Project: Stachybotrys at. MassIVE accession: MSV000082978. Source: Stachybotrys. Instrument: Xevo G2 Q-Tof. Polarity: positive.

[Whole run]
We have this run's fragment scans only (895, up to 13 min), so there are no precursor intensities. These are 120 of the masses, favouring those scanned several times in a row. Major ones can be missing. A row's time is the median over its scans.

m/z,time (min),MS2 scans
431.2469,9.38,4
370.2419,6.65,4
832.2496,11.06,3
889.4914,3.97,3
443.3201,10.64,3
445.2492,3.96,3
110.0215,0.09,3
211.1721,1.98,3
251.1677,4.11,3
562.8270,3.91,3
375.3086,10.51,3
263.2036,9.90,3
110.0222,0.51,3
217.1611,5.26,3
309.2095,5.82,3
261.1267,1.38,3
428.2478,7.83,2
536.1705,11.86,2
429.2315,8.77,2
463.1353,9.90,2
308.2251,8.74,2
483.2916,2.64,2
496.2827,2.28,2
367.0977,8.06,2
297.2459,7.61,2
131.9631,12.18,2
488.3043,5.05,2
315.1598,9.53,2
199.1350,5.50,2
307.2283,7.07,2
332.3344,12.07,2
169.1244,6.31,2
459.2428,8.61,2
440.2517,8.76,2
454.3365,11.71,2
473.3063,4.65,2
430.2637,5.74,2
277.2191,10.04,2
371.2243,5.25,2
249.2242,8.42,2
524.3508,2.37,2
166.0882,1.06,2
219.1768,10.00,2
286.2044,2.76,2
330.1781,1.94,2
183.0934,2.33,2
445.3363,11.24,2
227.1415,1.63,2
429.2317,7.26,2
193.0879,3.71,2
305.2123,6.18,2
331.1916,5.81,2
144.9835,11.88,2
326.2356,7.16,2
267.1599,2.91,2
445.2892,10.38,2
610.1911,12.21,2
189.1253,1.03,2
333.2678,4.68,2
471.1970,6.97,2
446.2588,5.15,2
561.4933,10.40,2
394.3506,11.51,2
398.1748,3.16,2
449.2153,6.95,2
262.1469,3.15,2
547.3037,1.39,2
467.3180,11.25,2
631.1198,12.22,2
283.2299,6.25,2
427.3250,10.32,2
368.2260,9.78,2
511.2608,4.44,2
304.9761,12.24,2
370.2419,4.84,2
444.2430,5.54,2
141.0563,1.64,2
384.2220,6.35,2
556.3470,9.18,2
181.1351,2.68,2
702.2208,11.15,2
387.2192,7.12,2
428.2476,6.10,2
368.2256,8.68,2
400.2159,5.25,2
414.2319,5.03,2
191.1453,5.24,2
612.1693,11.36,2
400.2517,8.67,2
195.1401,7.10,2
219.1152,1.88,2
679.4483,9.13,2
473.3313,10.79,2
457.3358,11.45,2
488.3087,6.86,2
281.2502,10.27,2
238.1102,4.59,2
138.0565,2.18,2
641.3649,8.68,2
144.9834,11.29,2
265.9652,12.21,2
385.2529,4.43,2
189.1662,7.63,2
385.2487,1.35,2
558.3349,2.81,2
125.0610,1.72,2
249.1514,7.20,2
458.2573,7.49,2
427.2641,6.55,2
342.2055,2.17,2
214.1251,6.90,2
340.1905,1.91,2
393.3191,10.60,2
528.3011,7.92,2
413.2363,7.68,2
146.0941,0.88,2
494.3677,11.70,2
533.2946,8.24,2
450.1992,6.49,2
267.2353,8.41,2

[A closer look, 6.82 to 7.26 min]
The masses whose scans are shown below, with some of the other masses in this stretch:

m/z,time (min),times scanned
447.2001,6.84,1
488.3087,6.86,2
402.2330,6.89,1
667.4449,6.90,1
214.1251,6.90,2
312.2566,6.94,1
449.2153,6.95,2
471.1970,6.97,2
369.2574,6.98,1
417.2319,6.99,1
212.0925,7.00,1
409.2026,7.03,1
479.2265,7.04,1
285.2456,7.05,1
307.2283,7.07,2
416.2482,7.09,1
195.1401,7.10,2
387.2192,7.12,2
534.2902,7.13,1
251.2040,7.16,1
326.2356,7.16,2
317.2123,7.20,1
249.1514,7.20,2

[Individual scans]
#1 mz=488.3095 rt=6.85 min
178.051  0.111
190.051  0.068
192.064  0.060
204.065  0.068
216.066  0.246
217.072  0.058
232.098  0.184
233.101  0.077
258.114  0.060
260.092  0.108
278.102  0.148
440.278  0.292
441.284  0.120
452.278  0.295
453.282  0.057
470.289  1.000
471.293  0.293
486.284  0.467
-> C28H42NO6+; most likely C28H41NO6 as [M+H]+. No structure assigned. Confidence 0.97.
Peak formulas, by exact mass:
470.289: C28H40NO5+ loss of H2O
452.278: C28H38NO4+ loss of 2 H2O
440.278: C27H38NO4+ loss of CH4O2
278.102: C14H16NO5+
260.092: C14H14NO4+
258.114: C15H16NO3+
232.098: C13H14NO3+
216.066: C12H10NO3+
204.065: C11H10NO3+
192.064: C10H10NO3+

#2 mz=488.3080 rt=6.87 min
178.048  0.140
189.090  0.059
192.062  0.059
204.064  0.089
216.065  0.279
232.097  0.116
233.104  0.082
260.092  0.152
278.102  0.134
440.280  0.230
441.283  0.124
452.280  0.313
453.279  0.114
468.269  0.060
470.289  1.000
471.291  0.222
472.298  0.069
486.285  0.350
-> C28H42NO6+; most likely C28H41NO6 as [M+H]+. No structure assigned. Confidence 0.97.
Peak formulas, by exact mass:
470.289: C28H40NO5+ loss of H2O
452.280: C28H38NO4+ loss of 2 H2O
440.280: C27H38NO4+ loss of CH4O2
278.102: C14H16NO5+
260.092: C14H14NO4+
232.097: C13H14NO3+
216.065: C12H10NO3+
204.064: C11H10NO3+
189.090: C12H13O2+
178.048: C9H8NO3+

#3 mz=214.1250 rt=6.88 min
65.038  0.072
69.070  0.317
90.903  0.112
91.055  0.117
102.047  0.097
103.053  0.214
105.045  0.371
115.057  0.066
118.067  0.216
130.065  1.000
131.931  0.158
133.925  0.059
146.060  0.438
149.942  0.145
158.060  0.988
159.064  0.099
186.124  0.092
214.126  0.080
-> C14H16NO+; most likely C14H15NO as [M+H]+. No structure assigned. Confidence 0.86. Likely class: Indoles and derivatives.
Structure candidates for C14H15NO [M+H]+, most likely first:
6-(3-methylbut-2-enyl)-1H-indole-3-carbaldehyde, CC(C)=CCc1ccc2c(C=O)c[nH]c2c1 (0.18)
CC(C)=CCc1ccc2[nH]cc(C=O)c2c1 (in silico) (0.03)
not listed (0.79)
Peak formulas, by exact mass:
158.060: C10H8NO+ loss of C4H8
146.060: C9H8NO+ loss of C5H8
130.065: C9H8N+ loss of C5H8O
103.053: C8H7+
91.055: C7H7+
69.070: C5H9+
65.038: C5H5+

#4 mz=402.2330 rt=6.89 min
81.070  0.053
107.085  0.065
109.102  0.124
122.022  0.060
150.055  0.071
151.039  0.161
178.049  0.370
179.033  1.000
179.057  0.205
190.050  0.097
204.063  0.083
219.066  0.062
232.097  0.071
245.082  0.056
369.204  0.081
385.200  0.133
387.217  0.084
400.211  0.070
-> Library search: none. Ranked ion formulas (unconfirmed): C23H32NO5+ 0.30. Losses from the precursor: NH3 to 385.200. Low-mass fragments fit 109.102 C8H13+, 107.085 C8H11+, 81.070 C6H9+.

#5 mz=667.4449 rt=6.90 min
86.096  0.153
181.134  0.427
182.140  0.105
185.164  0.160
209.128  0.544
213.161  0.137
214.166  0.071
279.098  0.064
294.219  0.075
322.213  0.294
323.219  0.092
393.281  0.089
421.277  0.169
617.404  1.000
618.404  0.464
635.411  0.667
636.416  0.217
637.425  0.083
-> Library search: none. No formula scored well. Losses from the precursor: CH4O to 635.411. Low-mass fragments fit 86.096 C5H12N+.

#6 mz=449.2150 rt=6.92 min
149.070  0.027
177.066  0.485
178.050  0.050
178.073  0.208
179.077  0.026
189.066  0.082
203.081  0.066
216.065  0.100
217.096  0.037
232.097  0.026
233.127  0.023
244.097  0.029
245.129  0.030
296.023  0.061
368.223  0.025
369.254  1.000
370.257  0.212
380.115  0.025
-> C23H33N2O5S+; most likely C23H32N2O5S as [M+H]+. No structure assigned. Confidence 0.88. Likely class: Prenol lipids.
Structure candidates for C23H32N2O5S [M+H]+, most likely first:
Chartarutine D, CC(C)=CCCC(C)=CCCC(C)=CCc1c(O)cc2c(c1OS(=O)(=O)O)CN=C2N (0.49)
not listed (0.51)
Peak formulas, by exact mass:
369.254: C23H33N2O2+ loss of SO3
216.065: C12H10NO3+
203.081: C11H11N2O2+
189.066: C10H9N2O2+
178.073: C9H10N2O2+•
178.050: C9H8NO3+
177.066: C9H9N2O2+

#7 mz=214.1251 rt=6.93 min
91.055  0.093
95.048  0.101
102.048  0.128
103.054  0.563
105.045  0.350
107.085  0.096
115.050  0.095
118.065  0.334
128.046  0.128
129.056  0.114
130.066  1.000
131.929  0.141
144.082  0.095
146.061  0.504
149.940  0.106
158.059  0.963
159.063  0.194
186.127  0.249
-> Composition C14H16NO+; not identified further. Confidence 0.99.
Peak formulas, by exact mass:
186.127: C13H16N+ loss of CO
158.059: C10H8NO+ loss of C4H8
146.061: C9H8NO+ loss of C5H8
130.066: C9H8N+ loss of C5H8O
129.056: C9H7N+•
118.065: C8H8N+ loss of C6H8O
107.085: C8H11+
103.054: C8H7+
95.048: C6H7O+
91.055: C7H7+

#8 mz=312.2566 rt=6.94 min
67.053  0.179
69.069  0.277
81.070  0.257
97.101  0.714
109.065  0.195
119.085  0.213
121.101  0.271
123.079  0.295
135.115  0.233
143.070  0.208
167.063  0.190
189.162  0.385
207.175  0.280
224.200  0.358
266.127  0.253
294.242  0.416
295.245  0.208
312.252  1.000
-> Tentative composition C18H34NO3+. A better scan would help confirm this. Confidence 0.81.
Peak formulas, by exact mass:
312.252: C18H34NO3+ precursor
294.242: C18H32NO2+ loss of H2O
224.200: C14H26NO+ loss of C4H8O2
207.175: C14H23O+
143.070: C7H11O3+
121.101: C9H13+
119.085: C9H11+
109.065: C7H9O+
97.101: C7H13+
81.070: C6H9+
69.069: C5H9+
67.053: C5H7+

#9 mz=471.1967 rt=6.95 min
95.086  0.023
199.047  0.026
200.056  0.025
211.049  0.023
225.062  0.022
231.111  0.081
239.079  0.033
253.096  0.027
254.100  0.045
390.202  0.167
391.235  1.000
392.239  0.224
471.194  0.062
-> Elutes with scan 6, and the two masses fit one molecule, C23H32N2O5S, as [M+H]+ there and [M+Na]+ here. That would make the ion C23H32N2NaO5S+.
Peak formulas, by exact mass:
471.194: C23H32N2NaO5S+ precursor
391.235: C23H32N2NaO2+ loss of SO3
390.202: C23H29NNaO3+ loss of H3NO2S

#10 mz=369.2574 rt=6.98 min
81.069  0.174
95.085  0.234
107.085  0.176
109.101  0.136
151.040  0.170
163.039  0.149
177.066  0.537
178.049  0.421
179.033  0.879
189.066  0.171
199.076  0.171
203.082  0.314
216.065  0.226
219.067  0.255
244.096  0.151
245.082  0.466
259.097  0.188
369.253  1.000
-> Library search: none. No formula scored well. Low-mass fragments fit 109.101 C8H13+, 107.085 C8H11+, 95.085 C7H11+, 81.069 C6H9+.

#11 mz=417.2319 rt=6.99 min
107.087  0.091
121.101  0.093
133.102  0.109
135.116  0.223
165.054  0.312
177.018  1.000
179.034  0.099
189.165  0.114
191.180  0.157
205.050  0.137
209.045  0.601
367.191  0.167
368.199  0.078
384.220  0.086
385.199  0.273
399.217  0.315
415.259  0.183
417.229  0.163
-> C24H33O6+; most likely C24H32O6 as [M+H]+. No structure assigned. Confidence 0.79.
Structure candidates for C24H32O6 [M+H]+, most likely first:
Stachartin G, COC1OC(=O)c2c1cc(O)c1c2OC2(C1)C(C)CCC1C(C)(C)C(O)CCC12C (0.26)
not listed (0.74)
Peak formulas, by exact mass:
417.229: C24H33O6+ precursor
399.217: C24H31O5+ loss of H2O
385.199: C23H29O5+ loss of CH4O
367.191: C23H27O4+
209.045: C10H9O5+
205.050: C11H9O4+
191.180: C14H23+
179.034: C9H7O4+
177.018: C9H5O4+
165.054: C9H9O3+
135.116: C10H15+
121.101: C9H13+

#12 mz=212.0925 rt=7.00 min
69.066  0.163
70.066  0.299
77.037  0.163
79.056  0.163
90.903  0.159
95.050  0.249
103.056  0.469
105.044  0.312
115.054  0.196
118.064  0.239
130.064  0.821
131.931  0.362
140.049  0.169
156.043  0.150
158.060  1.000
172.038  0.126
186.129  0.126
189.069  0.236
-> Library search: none. No formula scored well. Losses from the precursor: 3 H2O to 158.060. Low-mass fragments fit 118.064 C8H8N+, 95.050 C6H7O+, 70.066 C4H8N+.

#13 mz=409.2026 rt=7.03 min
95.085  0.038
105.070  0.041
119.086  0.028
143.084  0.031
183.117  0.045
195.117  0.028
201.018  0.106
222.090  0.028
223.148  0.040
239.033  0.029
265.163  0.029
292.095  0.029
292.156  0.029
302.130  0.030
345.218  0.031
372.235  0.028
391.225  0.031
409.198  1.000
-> Composition C23H30NaO5+; not identified further. This ion alone may not settle the call.

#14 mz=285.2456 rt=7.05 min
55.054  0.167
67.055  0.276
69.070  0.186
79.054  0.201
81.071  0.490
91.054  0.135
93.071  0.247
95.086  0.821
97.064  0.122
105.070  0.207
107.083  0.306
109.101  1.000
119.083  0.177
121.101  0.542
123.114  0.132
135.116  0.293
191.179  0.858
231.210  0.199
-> C17H33O3+; most likely C17H32O3 as [M+H]+. No structure assigned. Confidence 0.84.
Peak formulas, by exact mass:
231.210: C17H27+ loss of 3 H2O
191.179: C14H23+
135.116: C10H15+
121.101: C9H13+
109.101: C8H13+
105.070: C8H9+
97.064: C6H9O+
95.086: C7H11+
91.054: C7H7+
81.071: C6H9+
79.054: C6H7+
69.070: C5H9+
55.054: C4H7+

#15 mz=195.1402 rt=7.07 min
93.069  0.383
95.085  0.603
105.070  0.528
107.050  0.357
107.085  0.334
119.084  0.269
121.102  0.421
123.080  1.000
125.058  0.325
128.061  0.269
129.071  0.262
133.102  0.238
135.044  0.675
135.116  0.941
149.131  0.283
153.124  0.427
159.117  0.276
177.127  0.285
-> Composition C12H19O2+; not identified further. Confidence 1.00.
Peak formulas, by exact mass:
177.127: C12H17O+ loss of H2O
159.117: C12H15+ loss of 2 H2O
149.131: C11H17+ loss of CH2O2
135.116: C10H15+ loss of C2H4O2
133.102: C10H13+ loss of C2H6O2
125.058: C7H9O2+ loss of C5H10
123.080: C8H11O+ loss of C4H8O
121.102: C9H13+ loss of C3H6O2
107.085: C8H11+ loss of C4H8O2
107.050: C7H7O+ loss of C5H12O
105.070: C8H9+ loss of C4H10O2
95.085: C7H11+
93.069: C7H9+

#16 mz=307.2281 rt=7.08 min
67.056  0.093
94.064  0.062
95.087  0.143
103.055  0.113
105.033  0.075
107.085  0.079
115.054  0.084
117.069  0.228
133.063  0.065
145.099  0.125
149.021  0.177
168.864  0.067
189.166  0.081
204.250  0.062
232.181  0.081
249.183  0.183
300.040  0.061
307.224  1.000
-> Elutes with scan 14, and the two masses fit one molecule, C17H32O3, as [M+H]+ there and [M+Na]+ here. So this ion is probably C17H32NaO3+.

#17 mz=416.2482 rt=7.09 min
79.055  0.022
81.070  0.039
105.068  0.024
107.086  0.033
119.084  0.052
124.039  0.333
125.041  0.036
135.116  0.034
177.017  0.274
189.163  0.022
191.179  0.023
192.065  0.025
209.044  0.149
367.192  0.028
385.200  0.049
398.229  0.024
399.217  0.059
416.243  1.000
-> C24H34NO5+; most likely C24H33NO5 as [M+H]+. No structure assigned. Confidence 0.84.
Peak formulas, by exact mass:
416.243: C24H34NO5+ precursor
399.217: C24H31O5+ loss of NH3
398.229: C24H32NO4+ loss of H2O
385.200: C23H29O5+ loss of CH5N
367.192: C23H27O4+
209.044: C10H9O5+
192.065: C10H10NO3+
191.179: C14H23+
189.163: C14H21+
177.017: C9H5O4+
135.116: C10H15+
124.039: C6H6NO2+
107.086: C8H11+
81.070: C6H9+
79.055: C6H7+

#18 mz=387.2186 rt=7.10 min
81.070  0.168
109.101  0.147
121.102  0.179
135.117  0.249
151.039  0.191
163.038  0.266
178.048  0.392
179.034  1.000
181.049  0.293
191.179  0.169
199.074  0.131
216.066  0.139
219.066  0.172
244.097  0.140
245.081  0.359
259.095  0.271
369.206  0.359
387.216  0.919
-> C23H31O5+; most likely C23H30O5 as [M+H]+. No structure assigned. Confidence 0.81.
Peak formulas, by exact mass:
387.216: C23H31O5+ precursor
369.206: C23H29O4+ loss of H2O
259.095: C15H15O4+
245.081: C14H13O4+
199.074: C13H11O2+
191.179: C14H23+
181.049: C9H9O4+
179.034: C9H7O4+
163.038: C9H7O3+
151.039: C8H7O3+
135.117: C10H15+
121.102: C9H13+
109.101: C8H13+
81.070: C6H9+

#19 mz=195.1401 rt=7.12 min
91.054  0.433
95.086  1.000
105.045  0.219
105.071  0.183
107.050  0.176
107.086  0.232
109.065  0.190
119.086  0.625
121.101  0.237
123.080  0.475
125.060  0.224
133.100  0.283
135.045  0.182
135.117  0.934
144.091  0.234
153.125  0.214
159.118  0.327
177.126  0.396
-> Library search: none. No formula scored well. Losses from the precursor: C2H4O2 to 135.117. Low-mass fragments fit 125.060 C7H9O2+, 119.086 C9H11+, 107.086 C8H11+, 107.050 C7H7O+, 105.071 C8H9+.

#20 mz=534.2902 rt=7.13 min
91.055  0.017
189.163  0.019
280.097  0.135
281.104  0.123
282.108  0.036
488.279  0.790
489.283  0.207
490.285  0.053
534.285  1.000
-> [M+H]+ of C32H39NO6; a weak lead is CC1CCC2C(C)(C)C(O)CCC2(C)C12Cc1c(O)cc3c(c1O2)CN(C(Cc1ccccc1)C(=O)O)C3=O or something close to it. Confidence 0.52. Likely class: Carboxylic acids and derivatives.
Structure candidates for C32H39NO6 [M+H]+, most likely first:
CC1CCC2C(C)(C)C(O)CCC2(C)C12Cc1c(O)cc3c(c1O2)CN(C(Cc1ccccc1)C(=O)O)C3=O (0.40)
CC1CCC2C(C)(C)C(O)CCC23Oc2c(c(OCc4ccccc4)cc4c2CN(CC(=O)O)C4=O)CC13C (0.17)
not listed (0.43)
Peak formulas, by exact mass:
534.285: C32H40NO6+ precursor
488.279: C31H38NO4+ loss of CH2O2
281.104: C17H15NO3+•
280.097: C17H14NO3+

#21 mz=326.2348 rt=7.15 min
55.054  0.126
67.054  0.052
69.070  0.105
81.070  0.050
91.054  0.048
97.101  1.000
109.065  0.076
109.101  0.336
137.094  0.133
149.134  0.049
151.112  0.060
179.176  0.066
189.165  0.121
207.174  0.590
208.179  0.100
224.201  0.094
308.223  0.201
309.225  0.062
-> Composition C18H32NO4+; not identified further. Confidence 1.00.
Peak formulas, by exact mass:
308.223: C18H30NO3+ loss of H2O
224.201: C14H26NO+
207.174: C14H23O+
189.165: C14H21+
151.112: C10H15O+
109.101: C8H13+
109.065: C7H9O+
97.101: C7H13+
91.054: C7H7+
81.070: C6H9+
69.070: C5H9+
67.054: C5H7+
55.054: C4H7+

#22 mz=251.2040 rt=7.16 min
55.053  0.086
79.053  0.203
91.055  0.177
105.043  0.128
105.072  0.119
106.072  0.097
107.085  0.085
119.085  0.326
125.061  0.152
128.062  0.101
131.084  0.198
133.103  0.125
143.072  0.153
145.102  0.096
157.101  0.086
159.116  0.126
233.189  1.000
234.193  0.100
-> Tentative composition C16H27O2+. Confidence 0.86.
Peak formulas, by exact mass:
233.189: C16H25O+ loss of H2O
119.085: C9H11+
107.085: C8H11+
91.055: C7H7+
79.053: C6H7+
55.053: C4H7+

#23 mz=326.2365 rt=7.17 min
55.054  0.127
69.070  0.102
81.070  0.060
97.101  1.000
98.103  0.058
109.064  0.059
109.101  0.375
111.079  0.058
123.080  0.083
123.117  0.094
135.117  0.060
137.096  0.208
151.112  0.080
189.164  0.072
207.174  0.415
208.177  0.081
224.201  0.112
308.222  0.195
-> Composition C18H32NO4+; not identified further. Confidence 1.00.
Peak formulas, by exact mass:
308.222: C18H30NO3+ loss of H2O
224.201: C14H26NO+
207.174: C14H23O+
189.164: C14H21+
151.112: C10H15O+
137.096: C9H13O+
135.117: C10H15+
123.117: C9H15+
123.080: C8H11O+
109.101: C8H13+
109.064: C7H9O+
97.101: C7H13+
81.070: C6H9+
69.070: C5H9+
55.054: C4H7+

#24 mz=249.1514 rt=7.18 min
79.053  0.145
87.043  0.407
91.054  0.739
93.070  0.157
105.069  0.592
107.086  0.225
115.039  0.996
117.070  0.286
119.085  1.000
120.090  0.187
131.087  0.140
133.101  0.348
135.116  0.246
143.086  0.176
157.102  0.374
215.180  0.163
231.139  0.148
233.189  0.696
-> Composition C15H21O3+; not identified further. May be an in-source fragment. Confidence 1.00.
Peak formulas, by exact mass:
231.139: C15H19O2+ loss of H2O
157.102: C12H13+ loss of C3H8O3
135.116: C10H15+
133.101: C10H13+
119.085: C9H11+
117.070: C9H9+
115.039: C5H7O3+
107.086: C8H11+
105.069: C8H9+
93.070: C7H9+
91.054: C7H7+
87.043: C4H7O2+
79.053: C6H7+

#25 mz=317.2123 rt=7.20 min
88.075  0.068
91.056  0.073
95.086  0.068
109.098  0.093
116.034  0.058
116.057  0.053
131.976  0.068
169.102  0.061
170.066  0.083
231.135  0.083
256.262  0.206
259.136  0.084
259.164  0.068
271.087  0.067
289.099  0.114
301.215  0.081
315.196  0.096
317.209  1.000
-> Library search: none. No formula scored well. Low-mass fragments fit 169.102 C13H13+, 116.034 C4H6NO3+, 95.086 C7H11+, 88.075 C4H10NO+.

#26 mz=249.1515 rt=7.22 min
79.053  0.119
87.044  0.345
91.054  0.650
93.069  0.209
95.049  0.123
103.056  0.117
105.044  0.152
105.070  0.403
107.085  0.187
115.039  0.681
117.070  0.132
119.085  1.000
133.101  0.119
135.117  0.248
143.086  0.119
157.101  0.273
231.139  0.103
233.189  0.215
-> Composition C15H21O3+; not identified further. Confidence 1.00.
Peak formulas, by exact mass:
231.139: C15H19O2+ loss of H2O
157.101: C12H13+ loss of C3H8O3
143.086: C11H11+
135.117: C10H15+
133.101: C10H13+
119.085: C9H11+
117.070: C9H9+
115.039: C5H7O3+
107.085: C8H11+
105.070: C8H9+
95.049: C6H7O+
93.069: C7H9+
91.054: C7H7+
87.044: C4H7O2+
79.053: C6H7+

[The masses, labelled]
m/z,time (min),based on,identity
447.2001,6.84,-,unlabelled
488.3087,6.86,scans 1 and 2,probably C28H41NO6 [M+H]+
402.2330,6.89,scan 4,unlabelled
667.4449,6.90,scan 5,unlabelled
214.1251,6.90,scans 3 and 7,probably C14H15NO [M+H]+
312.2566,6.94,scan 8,tentatively C18H34NO3+
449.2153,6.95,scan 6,probably C23H32N2O5S [M+H]+
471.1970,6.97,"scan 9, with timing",probably [M+Na]+ of the molecule that gives 449.2153 (C23H32N2O5S)
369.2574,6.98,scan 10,unlabelled
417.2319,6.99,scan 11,probably C24H32O6 [M+H]+
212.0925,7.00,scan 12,unlabelled
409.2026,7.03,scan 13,probably C23H30NaO5+
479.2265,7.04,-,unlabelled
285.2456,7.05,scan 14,probably C17H32O3 [M+H]+
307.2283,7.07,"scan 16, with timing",probably [M+Na]+ of the molecule that gives 285.2456 (C17H32O3)
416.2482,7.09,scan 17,probably C24H33NO5 [M+H]+
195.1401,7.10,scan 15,C12H19O2+
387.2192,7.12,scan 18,probably C23H30O5 [M+H]+
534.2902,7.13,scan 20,"tentatively CC1CCC2C(C)(C)C(O)CCC2(C)C12Cc1c(O)cc3c(c1O2)CN(C(Cc1ccccc1)C(=O)O)C3=O or an isomer, C32H39NO6 [M+H]+"
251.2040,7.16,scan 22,tentatively C16H27O2+
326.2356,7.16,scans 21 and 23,C18H32NO4+
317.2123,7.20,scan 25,unlabelled
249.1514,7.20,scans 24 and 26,C15H21O3+

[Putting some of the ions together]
- At 6.95 min, 2 masses probably come from one molecule, C23H32N2O5S: 449.2153 [M+H]+ and 471.1970 [M+Na]+.
- At 7.05 min, 2 masses probably come from one molecule, C17H32O3: 285.2456 [M+H]+ and 307.2283 [M+Na]+.